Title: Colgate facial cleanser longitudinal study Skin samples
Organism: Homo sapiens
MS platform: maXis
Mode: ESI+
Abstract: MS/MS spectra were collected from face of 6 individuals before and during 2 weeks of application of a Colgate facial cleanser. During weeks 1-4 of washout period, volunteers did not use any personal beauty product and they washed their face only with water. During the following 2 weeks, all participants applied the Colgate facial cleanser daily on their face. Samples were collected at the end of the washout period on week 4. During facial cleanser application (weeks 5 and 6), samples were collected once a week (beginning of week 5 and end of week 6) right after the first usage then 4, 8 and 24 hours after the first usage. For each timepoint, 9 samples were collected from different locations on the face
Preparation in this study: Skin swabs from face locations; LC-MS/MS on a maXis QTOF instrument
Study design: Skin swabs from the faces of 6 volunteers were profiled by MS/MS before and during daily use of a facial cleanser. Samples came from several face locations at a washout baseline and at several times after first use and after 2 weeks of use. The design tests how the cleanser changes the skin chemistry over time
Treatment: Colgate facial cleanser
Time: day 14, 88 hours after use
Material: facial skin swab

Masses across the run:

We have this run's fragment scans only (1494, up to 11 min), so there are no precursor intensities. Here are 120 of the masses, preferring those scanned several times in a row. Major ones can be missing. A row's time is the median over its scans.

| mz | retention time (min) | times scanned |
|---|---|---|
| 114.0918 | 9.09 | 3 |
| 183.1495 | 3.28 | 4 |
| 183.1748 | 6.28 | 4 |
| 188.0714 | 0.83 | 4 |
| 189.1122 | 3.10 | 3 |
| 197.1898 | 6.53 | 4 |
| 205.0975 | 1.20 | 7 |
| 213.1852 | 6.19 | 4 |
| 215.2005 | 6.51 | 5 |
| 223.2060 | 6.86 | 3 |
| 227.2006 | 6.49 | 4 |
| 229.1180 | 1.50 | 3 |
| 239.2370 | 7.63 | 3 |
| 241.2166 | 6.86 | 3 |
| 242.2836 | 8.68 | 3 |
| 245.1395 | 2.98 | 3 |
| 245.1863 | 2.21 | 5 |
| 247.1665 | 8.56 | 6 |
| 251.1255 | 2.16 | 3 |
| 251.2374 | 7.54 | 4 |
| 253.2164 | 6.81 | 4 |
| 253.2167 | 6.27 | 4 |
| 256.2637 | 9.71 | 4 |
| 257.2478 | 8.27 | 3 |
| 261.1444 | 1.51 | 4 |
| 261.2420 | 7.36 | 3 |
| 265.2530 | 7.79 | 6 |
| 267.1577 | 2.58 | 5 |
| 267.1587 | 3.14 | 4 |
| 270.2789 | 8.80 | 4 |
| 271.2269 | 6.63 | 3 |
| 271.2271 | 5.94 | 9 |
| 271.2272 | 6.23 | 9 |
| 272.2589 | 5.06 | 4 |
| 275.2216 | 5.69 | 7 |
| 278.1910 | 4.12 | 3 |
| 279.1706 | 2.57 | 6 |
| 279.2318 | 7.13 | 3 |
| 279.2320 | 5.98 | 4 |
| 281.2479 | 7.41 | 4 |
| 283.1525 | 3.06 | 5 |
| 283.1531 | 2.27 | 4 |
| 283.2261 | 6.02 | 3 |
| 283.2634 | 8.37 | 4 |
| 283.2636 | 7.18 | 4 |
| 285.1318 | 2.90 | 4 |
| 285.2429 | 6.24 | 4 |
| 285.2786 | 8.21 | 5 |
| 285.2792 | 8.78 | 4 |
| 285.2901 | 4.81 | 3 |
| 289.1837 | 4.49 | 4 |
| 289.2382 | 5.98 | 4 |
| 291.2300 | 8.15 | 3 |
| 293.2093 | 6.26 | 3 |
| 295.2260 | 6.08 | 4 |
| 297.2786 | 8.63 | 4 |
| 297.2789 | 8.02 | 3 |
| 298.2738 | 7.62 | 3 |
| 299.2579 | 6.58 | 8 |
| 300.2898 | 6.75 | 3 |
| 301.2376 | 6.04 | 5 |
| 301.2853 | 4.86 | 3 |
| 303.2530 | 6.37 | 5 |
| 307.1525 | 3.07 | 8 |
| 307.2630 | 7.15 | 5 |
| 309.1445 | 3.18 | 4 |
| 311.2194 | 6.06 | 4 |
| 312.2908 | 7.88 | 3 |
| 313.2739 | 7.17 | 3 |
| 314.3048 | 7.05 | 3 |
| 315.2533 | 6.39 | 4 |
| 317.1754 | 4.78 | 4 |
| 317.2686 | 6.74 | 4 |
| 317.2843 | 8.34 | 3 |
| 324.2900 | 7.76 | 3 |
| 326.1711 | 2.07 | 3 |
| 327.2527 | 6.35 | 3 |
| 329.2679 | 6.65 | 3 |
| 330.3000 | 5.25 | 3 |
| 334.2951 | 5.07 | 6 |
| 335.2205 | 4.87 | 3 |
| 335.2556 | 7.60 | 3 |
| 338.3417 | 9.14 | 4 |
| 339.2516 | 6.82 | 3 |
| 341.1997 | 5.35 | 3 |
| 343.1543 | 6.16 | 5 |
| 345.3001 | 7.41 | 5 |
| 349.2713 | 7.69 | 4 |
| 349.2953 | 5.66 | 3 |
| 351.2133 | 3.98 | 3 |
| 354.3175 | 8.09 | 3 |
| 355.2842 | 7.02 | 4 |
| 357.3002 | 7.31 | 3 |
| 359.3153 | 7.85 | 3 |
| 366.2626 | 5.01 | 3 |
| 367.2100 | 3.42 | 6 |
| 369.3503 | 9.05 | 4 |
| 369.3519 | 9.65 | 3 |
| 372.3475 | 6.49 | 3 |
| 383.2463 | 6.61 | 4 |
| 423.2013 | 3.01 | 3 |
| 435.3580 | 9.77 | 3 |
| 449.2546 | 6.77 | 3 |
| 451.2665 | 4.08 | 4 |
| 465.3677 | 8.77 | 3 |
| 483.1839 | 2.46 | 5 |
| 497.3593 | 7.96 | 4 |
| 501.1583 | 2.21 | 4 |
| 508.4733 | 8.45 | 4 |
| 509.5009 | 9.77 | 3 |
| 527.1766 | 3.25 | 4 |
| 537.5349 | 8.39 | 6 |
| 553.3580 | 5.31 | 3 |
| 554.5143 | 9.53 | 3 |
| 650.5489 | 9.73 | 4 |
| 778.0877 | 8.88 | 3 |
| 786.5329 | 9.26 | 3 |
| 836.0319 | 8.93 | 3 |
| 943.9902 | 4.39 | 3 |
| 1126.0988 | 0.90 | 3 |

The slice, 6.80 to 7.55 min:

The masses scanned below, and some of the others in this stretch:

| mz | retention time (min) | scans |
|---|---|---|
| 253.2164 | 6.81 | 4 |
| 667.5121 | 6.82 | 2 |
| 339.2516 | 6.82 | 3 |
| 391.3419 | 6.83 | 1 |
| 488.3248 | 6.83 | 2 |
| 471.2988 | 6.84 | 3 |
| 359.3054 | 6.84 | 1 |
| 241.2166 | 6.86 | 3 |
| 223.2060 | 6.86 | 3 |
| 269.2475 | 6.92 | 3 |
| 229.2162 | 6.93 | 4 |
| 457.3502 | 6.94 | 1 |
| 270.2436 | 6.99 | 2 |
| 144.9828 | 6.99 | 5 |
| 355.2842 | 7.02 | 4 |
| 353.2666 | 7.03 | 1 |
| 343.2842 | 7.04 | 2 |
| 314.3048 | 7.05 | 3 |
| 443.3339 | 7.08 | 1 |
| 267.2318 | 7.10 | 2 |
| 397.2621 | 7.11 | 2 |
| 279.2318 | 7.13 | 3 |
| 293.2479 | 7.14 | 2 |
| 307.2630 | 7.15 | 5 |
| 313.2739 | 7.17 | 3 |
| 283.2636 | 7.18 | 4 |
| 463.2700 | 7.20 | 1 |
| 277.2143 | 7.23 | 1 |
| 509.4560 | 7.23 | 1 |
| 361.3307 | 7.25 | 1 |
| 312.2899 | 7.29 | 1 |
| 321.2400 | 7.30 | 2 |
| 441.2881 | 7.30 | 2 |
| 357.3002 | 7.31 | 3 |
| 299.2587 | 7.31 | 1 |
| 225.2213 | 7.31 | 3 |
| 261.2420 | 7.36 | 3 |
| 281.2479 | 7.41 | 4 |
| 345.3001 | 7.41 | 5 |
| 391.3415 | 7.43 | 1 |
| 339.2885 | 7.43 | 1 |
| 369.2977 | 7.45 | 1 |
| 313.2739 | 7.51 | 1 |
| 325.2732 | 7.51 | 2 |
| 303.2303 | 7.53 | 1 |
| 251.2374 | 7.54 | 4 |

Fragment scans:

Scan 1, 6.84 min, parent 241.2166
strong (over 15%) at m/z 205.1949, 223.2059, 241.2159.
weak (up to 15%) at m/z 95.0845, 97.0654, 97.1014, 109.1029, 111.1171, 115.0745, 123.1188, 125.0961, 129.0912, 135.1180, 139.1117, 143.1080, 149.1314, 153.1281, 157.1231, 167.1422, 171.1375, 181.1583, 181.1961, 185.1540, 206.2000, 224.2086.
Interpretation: C15H29O2+; most likely C15H28O2 as [M+H]+. No structure assigned.
Peak formulas, by exact mass: 95.0845 C7H11+ (loss of C8H18O2); 97.0654 C6H9O+ (loss of C9H20O); 97.1014 C7H13+ (loss of C8H16O2); 111.1171 C8H15+ (loss of C7H14O2); 115.0745 C6H11O2+ (loss of C9H18); 125.0961 C8H13O+ (loss of C7H16O); 129.0912 C7H13O2+ (loss of C8H16); 139.1117 C9H15O+ (loss of C6H14O); 153.1281 C10H17O+ (loss of C5H12O); 157.1231 C9H17O2+ (loss of C6H12); 167.1422 C11H19O+ (loss of C4H10O); 171.1375 C10H19O2+ (loss of C5H10); 181.1583 C12H21O+ (loss of C3H8O); 181.1961 C13H25+ (loss of C2H4O2); 185.1540 C11H21O2+ (loss of C4H8); 205.1949 C15H25+ (loss of 2 H2O); 223.2059 C15H27O+ (loss of H2O); 241.2159 precursor

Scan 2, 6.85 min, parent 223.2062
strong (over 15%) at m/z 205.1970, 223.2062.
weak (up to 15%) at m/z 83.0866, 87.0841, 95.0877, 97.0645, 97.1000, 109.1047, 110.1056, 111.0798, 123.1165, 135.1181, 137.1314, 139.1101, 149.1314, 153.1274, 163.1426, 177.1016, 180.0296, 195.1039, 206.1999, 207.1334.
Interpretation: Elutes with scan 1, and the two masses fit one molecule, C15H28O2, as [M+H]+ there and [M+H-H2O]+ here. So this ion is probably C15H27O+.

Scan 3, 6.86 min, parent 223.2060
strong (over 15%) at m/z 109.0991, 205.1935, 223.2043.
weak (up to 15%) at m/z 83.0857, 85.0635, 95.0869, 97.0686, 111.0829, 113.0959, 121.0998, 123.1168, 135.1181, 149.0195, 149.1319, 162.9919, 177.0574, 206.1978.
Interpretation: Appears at about the same time as scan 1, and the two masses fit one molecule, C15H28O2, as [M+H]+ there and [M+H-H2O]+ here. That would make the ion C15H27O+.

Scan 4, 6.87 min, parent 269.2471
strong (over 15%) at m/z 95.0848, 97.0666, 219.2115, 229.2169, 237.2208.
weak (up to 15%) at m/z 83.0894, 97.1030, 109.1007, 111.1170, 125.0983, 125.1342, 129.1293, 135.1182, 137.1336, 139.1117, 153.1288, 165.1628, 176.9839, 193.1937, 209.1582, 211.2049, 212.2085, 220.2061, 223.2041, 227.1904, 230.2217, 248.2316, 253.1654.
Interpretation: Composition C17H33O2+; not identified further.
Peak formulas, by exact mass: 95.0848 C7H11+ (loss of C10H22O2); 109.1007 C8H13+ (loss of C9H20O2); 111.1170 C8H15+ (loss of C9H18O2); 139.1117 C9H15O+ (loss of C8H18O); 165.1628 C12H21+ (loss of C5H12O2); 193.1937 C14H25+ (loss of C3H8O2); 211.2049 C14H27O+ (loss of C3H6O); 219.2115 C16H27+; 223.2041 C15H27O+ (loss of C2H6O); 229.2169 C14H29O2+ (loss of C3H4); 237.2208 C16H29O+ (loss of CH4O)

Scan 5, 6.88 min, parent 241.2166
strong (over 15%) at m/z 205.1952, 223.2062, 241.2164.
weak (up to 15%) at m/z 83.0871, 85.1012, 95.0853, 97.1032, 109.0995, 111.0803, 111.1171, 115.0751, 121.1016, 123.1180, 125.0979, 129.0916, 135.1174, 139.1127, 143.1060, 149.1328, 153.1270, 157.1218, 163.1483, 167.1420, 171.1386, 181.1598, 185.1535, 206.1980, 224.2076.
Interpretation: C15H29O2+; most likely C15H28O2 as [M+H]+. No structure assigned.
Peak formulas, by exact mass: 85.1012 C6H13+ (loss of C9H16O2); 95.0853 C7H11+ (loss of C8H18O2); 111.0803 C7H11O+ (loss of C8H18O); 111.1171 C8H15+ (loss of C7H14O2); 115.0751 C6H11O2+ (loss of C9H18); 121.1016 C9H13+; 129.0916 C7H13O2+ (loss of C8H16); 139.1127 C9H15O+ (loss of C6H14O); 143.1060 C8H15O2+ (loss of C7H14); 153.1270 C10H17O+ (loss of C5H12O); 157.1218 C9H17O2+ (loss of C6H12); 163.1483 C12H19+; 167.1420 C11H19O+ (loss of C4H10O); 171.1386 C10H19O2+ (loss of C5H10); 181.1598 C12H21O+ (loss of C3H8O); 185.1535 C11H21O2+ (loss of C4H8); 205.1952 C15H25+ (loss of 2 H2O); 223.2062 C15H27O+ (loss of H2O); 241.2164 precursor

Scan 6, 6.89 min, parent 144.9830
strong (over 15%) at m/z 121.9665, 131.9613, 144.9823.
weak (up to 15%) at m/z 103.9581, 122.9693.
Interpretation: Likely chromium adduct ion: CrC2H7NO3+.

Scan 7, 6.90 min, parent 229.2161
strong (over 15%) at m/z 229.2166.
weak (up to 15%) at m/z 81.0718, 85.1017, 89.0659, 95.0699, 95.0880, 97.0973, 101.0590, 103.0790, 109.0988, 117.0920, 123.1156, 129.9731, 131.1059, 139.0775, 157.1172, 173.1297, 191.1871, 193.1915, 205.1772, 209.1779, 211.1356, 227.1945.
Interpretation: C14H29O2+; most likely C14H28O2 as [M+H]+. No structure assigned.

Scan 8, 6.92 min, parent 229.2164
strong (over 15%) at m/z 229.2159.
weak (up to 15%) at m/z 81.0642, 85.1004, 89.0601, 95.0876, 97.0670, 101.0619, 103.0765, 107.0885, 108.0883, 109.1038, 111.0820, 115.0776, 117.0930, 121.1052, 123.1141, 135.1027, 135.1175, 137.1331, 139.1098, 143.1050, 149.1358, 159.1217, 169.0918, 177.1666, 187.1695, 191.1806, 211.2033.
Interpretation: C14H29O2+; most likely C14H28O2 as [M+H]+. No structure assigned.

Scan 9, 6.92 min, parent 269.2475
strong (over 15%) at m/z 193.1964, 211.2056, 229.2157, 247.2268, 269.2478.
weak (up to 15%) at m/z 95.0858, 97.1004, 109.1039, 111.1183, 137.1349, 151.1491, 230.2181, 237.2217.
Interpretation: Composition C17H33O2+; not identified further. Class: Fatty Acyls.
Peak formulas, by exact mass: 95.0858 C7H11+ (loss of C10H22O2); 97.1004 C7H13+ (loss of C10H20O2); 151.1491 C11H19+ (loss of C6H14O2); 211.2056 C14H27O+ (loss of C3H6O); 229.2157 C14H29O2+ (loss of C3H4); 237.2217 C16H29O+ (loss of CH4O); 269.2478 precursor

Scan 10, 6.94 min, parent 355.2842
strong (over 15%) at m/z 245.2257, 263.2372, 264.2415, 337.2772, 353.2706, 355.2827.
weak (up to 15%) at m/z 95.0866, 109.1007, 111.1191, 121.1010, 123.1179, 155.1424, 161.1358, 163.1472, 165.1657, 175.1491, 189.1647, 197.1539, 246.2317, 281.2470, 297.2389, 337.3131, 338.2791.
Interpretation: C21H39O4+; most likely C21H38O4 as [M+H]+. No structure assigned. Class: Fatty Acyls.
Peak formulas, by exact mass: 95.0866 C7H11+; 109.1007 C8H13+; 121.1010 C9H13+; 123.1179 C9H15+; 155.1424 C10H19O+; 163.1472 C12H19+ (loss of C9H20O4); 175.1491 C13H19+; 189.1647 C14H21+; 197.1539 C12H21O2+ (loss of C9H18O2); 245.2257 C18H29+; 263.2372 C18H31O+ (loss of C3H8O3); 281.2470 C18H33O2+ (loss of C3H6O2); 355.2827 precursor

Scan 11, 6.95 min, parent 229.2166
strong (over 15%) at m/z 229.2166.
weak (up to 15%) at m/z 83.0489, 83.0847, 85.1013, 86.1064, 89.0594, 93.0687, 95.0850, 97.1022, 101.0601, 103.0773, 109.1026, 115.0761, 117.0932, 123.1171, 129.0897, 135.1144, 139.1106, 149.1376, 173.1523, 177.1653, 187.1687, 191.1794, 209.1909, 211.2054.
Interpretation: Composition C14H29O2+; not identified further. Class: Fatty Acyls.
Peak formulas, by exact mass: 83.0489 C5H7O+; 83.0847 C6H11+ (loss of C8H18O2); 85.1013 C6H13+ (loss of C8H16O2); 93.0687 C7H9+; 95.0850 C7H11+; 97.1022 C7H13+ (loss of C7H16O2); 101.0601 C5H9O2+ (loss of C9H20); 115.0761 C6H11O2+ (loss of C8H18); 123.1171 C9H15+; 129.0897 C7H13O2+ (loss of C7H16); 173.1523 C10H21O2+ (loss of C4H8); 187.1687 C11H23O2+ (loss of C3H6); 211.2054 C14H27O+ (loss of H2O); 229.2166 precursor

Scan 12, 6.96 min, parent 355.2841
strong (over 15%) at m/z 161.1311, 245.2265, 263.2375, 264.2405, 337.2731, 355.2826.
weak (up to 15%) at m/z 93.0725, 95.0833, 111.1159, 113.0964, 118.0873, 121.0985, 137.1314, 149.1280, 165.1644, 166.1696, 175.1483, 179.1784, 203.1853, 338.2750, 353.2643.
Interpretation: C21H39O4+; most likely C21H38O4 as [M+H]+. No structure assigned.
Peak formulas, by exact mass: 111.1159 C8H15+; 113.0964 C7H13O+; 137.1314 C10H17+; 161.1311 C12H17+; 165.1644 C12H21+ (loss of C9H18O4); 175.1483 C13H19+; 179.1784 C13H23+ (loss of C8H16O4); 245.2265 C18H29+; 263.2375 C18H31O+ (loss of C3H8O3); 337.2731 C21H37O3+ (loss of H2O); 355.2826 precursor

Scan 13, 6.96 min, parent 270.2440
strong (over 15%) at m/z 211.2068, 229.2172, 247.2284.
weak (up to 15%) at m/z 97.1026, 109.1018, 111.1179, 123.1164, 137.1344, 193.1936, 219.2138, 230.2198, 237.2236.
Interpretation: Tentative composition C16H32NO2+.
Peak formulas, by exact mass: 109.1018 C8H13+ (loss of C8H19NO2); 111.1179 C8H15+ (loss of C8H17NO2); 123.1164 C9H15+ (loss of C7H17NO2); 193.1936 C14H25+ (loss of C2H7NO2); 211.2068 C14H27O+ (loss of C2H5NO); 229.2172 C14H29O2+ (loss of C2H3N)

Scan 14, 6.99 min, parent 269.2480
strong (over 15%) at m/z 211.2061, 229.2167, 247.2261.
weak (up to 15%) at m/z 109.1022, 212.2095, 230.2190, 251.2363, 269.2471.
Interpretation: Composition C17H33O2+; not identified further. Class: Fatty Acyls.
Peak formulas, by exact mass: 109.1022 C8H13+ (loss of C9H20O2); 211.2061 C14H27O+ (loss of C3H6O); 229.2167 C14H29O2+ (loss of C3H4); 251.2363 C17H31O+ (loss of H2O); 269.2471 precursor

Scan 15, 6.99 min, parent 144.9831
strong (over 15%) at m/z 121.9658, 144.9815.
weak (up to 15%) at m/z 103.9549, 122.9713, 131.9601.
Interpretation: Tentative composition C5H2N2NaS+. This scan alone may not settle the call.

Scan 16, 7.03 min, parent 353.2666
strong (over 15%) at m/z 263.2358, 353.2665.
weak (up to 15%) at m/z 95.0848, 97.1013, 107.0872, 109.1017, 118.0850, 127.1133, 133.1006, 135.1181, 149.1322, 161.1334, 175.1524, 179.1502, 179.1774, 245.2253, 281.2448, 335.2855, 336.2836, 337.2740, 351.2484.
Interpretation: Level 3: related to MG 18:2, with -H2 (-2.0157 Da). Ion C21H37O4+, neutral C21H36O4. Treat the relationship as a lead only.
Peak formulas, by exact mass: 95.0848 C7H11+; 97.1013 C7H13+; 109.1017 C8H13+; 133.1006 C10H13+; 149.1322 C11H17+; 161.1334 C12H17+ (loss of C9H20O4); 245.2253 C18H29+ (loss of C3H8O4); 263.2358 C18H31O+ (loss of C3H6O3); 281.2448 C18H33O2+ (loss of C3H4O2); 353.2665 precursor

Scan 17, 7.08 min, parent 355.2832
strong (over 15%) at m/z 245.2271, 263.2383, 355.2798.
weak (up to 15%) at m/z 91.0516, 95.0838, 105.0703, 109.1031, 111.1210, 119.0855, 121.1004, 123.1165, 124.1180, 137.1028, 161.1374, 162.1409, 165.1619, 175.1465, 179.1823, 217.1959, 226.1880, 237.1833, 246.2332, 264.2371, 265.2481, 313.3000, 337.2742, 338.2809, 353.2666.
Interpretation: [M+H]+ of C21H38O4. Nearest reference: MG 18:2; the fit is partial. Belongs to monoacylglycerol.
Peak formulas, by exact mass: 105.0703 C8H9+; 119.0855 C9H11+; 121.1004 C9H13+; 123.1165 C9H15+; 175.1465 C13H19+; 245.2271 C18H29+; 263.2383 C18H31O+ (loss of C3H8O3); 337.2742 C21H37O3+ (loss of H2O); 355.2798 precursor

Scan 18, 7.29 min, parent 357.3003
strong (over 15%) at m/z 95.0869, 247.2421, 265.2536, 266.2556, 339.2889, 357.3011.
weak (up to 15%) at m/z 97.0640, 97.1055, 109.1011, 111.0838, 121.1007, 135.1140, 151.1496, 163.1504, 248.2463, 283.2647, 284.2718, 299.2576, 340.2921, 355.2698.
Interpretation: C21H41O4+; most likely C21H40O4 as [M+H]+. No structure assigned. Class: Glycerolipids.
Peak formulas, by exact mass: 97.0640 C6H9O+; 109.1011 C8H13+; 121.1007 C9H13+; 247.2421 C18H31+; 265.2536 C18H33O+ (loss of C3H8O3); 283.2647 C18H35O2+ (loss of C3H6O2); 299.2576 C18H35O3+ (loss of C3H6O); 339.2889 C21H39O3+ (loss of H2O); 357.3011 precursor

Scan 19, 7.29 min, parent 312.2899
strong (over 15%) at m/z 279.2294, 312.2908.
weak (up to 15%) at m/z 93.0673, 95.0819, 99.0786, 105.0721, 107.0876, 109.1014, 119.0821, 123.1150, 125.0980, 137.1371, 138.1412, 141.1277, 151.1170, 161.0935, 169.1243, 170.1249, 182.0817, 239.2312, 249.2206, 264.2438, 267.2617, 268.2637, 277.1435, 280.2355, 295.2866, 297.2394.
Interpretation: Tentative composition C19H38NO2+.

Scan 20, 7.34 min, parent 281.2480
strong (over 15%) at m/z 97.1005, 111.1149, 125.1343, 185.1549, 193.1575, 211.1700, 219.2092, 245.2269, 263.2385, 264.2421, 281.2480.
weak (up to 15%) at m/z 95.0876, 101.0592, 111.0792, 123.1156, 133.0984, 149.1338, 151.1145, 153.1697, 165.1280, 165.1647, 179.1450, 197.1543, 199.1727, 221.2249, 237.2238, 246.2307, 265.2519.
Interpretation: C18H33O2+; most likely C18H32O2 as [M+H]+. No structure assigned.
Peak formulas, by exact mass: 97.1005 C7H13+ (loss of C11H20O2); 101.0592 C5H9O2+ (loss of C13H24); 111.0792 C7H11O+ (loss of C11H22O); 123.1156 C9H15+ (loss of C9H18O2); 165.1280 C11H17O+ (loss of C7H16O); 165.1647 C12H21+ (loss of C6H12O2); 193.1575 C13H21O+ (loss of C5H12O); 197.1543 C12H21O2+ (loss of C6H12); 211.1700 C13H23O2+ (loss of C5H10); 219.2092 C16H27+ (loss of C2H6O2); 221.2249 C16H29+ (loss of C2H4O2); 245.2269 C18H29+ (loss of 2 H2O); 263.2385 C18H31O+ (loss of H2O); 281.2480 precursor

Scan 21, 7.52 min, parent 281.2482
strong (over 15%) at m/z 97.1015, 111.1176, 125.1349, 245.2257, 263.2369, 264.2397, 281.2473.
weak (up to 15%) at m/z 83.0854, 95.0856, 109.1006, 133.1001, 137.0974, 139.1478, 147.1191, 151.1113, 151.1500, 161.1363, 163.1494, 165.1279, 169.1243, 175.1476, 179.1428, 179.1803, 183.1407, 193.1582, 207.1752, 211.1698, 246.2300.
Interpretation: C18H33O2+; most likely C18H32O2 as [M+H]+. No structure assigned.
Peak formulas, by exact mass: 83.0854 C6H11+ (loss of C12H22O2); 95.0856 C7H11+ (loss of C11H22O2); 97.1015 C7H13+ (loss of C11H20O2); 109.1006 C8H13+ (loss of C10H20O2); 111.1176 C8H15+ (loss of C10H18O2); 133.1001 C10H13+; 139.1478 C10H19+ (loss of C8H14O2); 151.1113 C10H15O+ (loss of C8H18O); 165.1279 C11H17O+ (loss of C7H16O); 179.1428 C12H19O+ (loss of C6H14O); 179.1803 C13H23+ (loss of C5H10O2); 193.1582 C13H21O+ (loss of C5H12O); 207.1752 C14H23O+ (loss of C4H10O); 211.1698 C13H23O2+ (loss of C5H10); 245.2257 C18H29+ (loss of 2 H2O); 263.2369 C18H31O+ (loss of H2O); 281.2473 precursor

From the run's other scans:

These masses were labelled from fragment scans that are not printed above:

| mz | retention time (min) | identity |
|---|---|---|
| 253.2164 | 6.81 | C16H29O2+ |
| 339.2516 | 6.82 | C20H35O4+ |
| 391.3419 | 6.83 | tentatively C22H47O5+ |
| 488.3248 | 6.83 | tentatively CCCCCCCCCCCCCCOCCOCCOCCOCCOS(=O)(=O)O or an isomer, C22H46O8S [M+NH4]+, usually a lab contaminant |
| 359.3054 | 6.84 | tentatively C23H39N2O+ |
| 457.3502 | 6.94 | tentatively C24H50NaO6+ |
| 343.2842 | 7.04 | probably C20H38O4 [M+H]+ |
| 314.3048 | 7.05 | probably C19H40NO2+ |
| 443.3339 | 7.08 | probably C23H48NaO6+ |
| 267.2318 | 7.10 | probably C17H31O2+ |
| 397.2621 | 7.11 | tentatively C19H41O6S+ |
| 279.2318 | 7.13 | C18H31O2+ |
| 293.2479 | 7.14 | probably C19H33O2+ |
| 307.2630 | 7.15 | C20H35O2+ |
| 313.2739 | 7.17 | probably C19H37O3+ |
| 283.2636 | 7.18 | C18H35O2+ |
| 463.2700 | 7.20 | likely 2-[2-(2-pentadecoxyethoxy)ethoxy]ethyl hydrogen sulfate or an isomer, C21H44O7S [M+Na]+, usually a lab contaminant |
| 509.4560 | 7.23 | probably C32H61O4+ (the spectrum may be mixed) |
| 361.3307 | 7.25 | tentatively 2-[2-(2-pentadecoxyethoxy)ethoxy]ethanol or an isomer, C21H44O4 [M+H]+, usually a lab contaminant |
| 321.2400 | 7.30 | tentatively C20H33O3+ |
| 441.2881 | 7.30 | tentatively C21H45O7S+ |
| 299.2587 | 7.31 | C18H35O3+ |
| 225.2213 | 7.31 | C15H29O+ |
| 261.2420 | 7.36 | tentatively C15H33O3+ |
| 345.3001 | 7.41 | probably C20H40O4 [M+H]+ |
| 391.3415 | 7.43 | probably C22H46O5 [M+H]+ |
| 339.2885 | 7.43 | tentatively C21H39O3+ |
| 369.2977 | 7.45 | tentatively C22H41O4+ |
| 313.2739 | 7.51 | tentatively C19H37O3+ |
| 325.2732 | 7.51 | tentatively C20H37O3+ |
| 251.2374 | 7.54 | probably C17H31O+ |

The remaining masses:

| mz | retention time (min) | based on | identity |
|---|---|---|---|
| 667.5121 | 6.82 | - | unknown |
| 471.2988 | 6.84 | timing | probably [M+H]+ of the molecule that gives 488.3248 (tentatively CCCCCCCCCCCCCCOCCOCCOCCOCCOS(=O)(=O)O or an isomer), usually a lab contaminant |
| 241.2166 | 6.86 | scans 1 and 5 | probably C15H28O2 [M+H]+ |
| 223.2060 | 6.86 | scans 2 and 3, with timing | probably [M+H-H2O]+ of the molecule that gives 241.2166 (C15H28O2) |
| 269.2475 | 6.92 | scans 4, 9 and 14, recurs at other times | C17H33O2+ (perhaps background, or a peak's tail) |
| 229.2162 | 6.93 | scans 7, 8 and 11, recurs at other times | probably C14H28O2 [M+H]+ (perhaps background, or a peak's tail) |
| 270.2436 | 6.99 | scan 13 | tentatively C16H32NO2+ |
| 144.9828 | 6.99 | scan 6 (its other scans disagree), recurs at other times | probably a chromium adduct ion (perhaps background, or a peak's tail) |
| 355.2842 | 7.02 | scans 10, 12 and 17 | tentatively MG 18:2 or an isomer, C21H38O4 [M+H]+ |
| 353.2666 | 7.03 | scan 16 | C21H37O4+ |
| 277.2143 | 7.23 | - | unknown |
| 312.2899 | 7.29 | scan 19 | tentatively C19H38NO2+ |
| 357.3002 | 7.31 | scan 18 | probably C21H40O4 [M+H]+ |
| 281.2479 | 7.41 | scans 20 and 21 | probably C18H32O2 [M+H]+ |
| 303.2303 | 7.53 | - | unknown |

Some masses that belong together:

- At 6.83 min, 2 masses probably come from one molecule, tentatively CCCCCCCCCCCCCCOCCOCCOCCOCCOS(=O)(=O)O or an isomer (C22H46O8S), usually a lab contaminant: 488.3248 [M+NH4]+ and 471.2988 [M+H]+.
- At 6.86 min, 2 masses probably come from one molecule, C15H28O2: 241.2166 [M+H]+ and 223.2060 [M+H-H2O]+.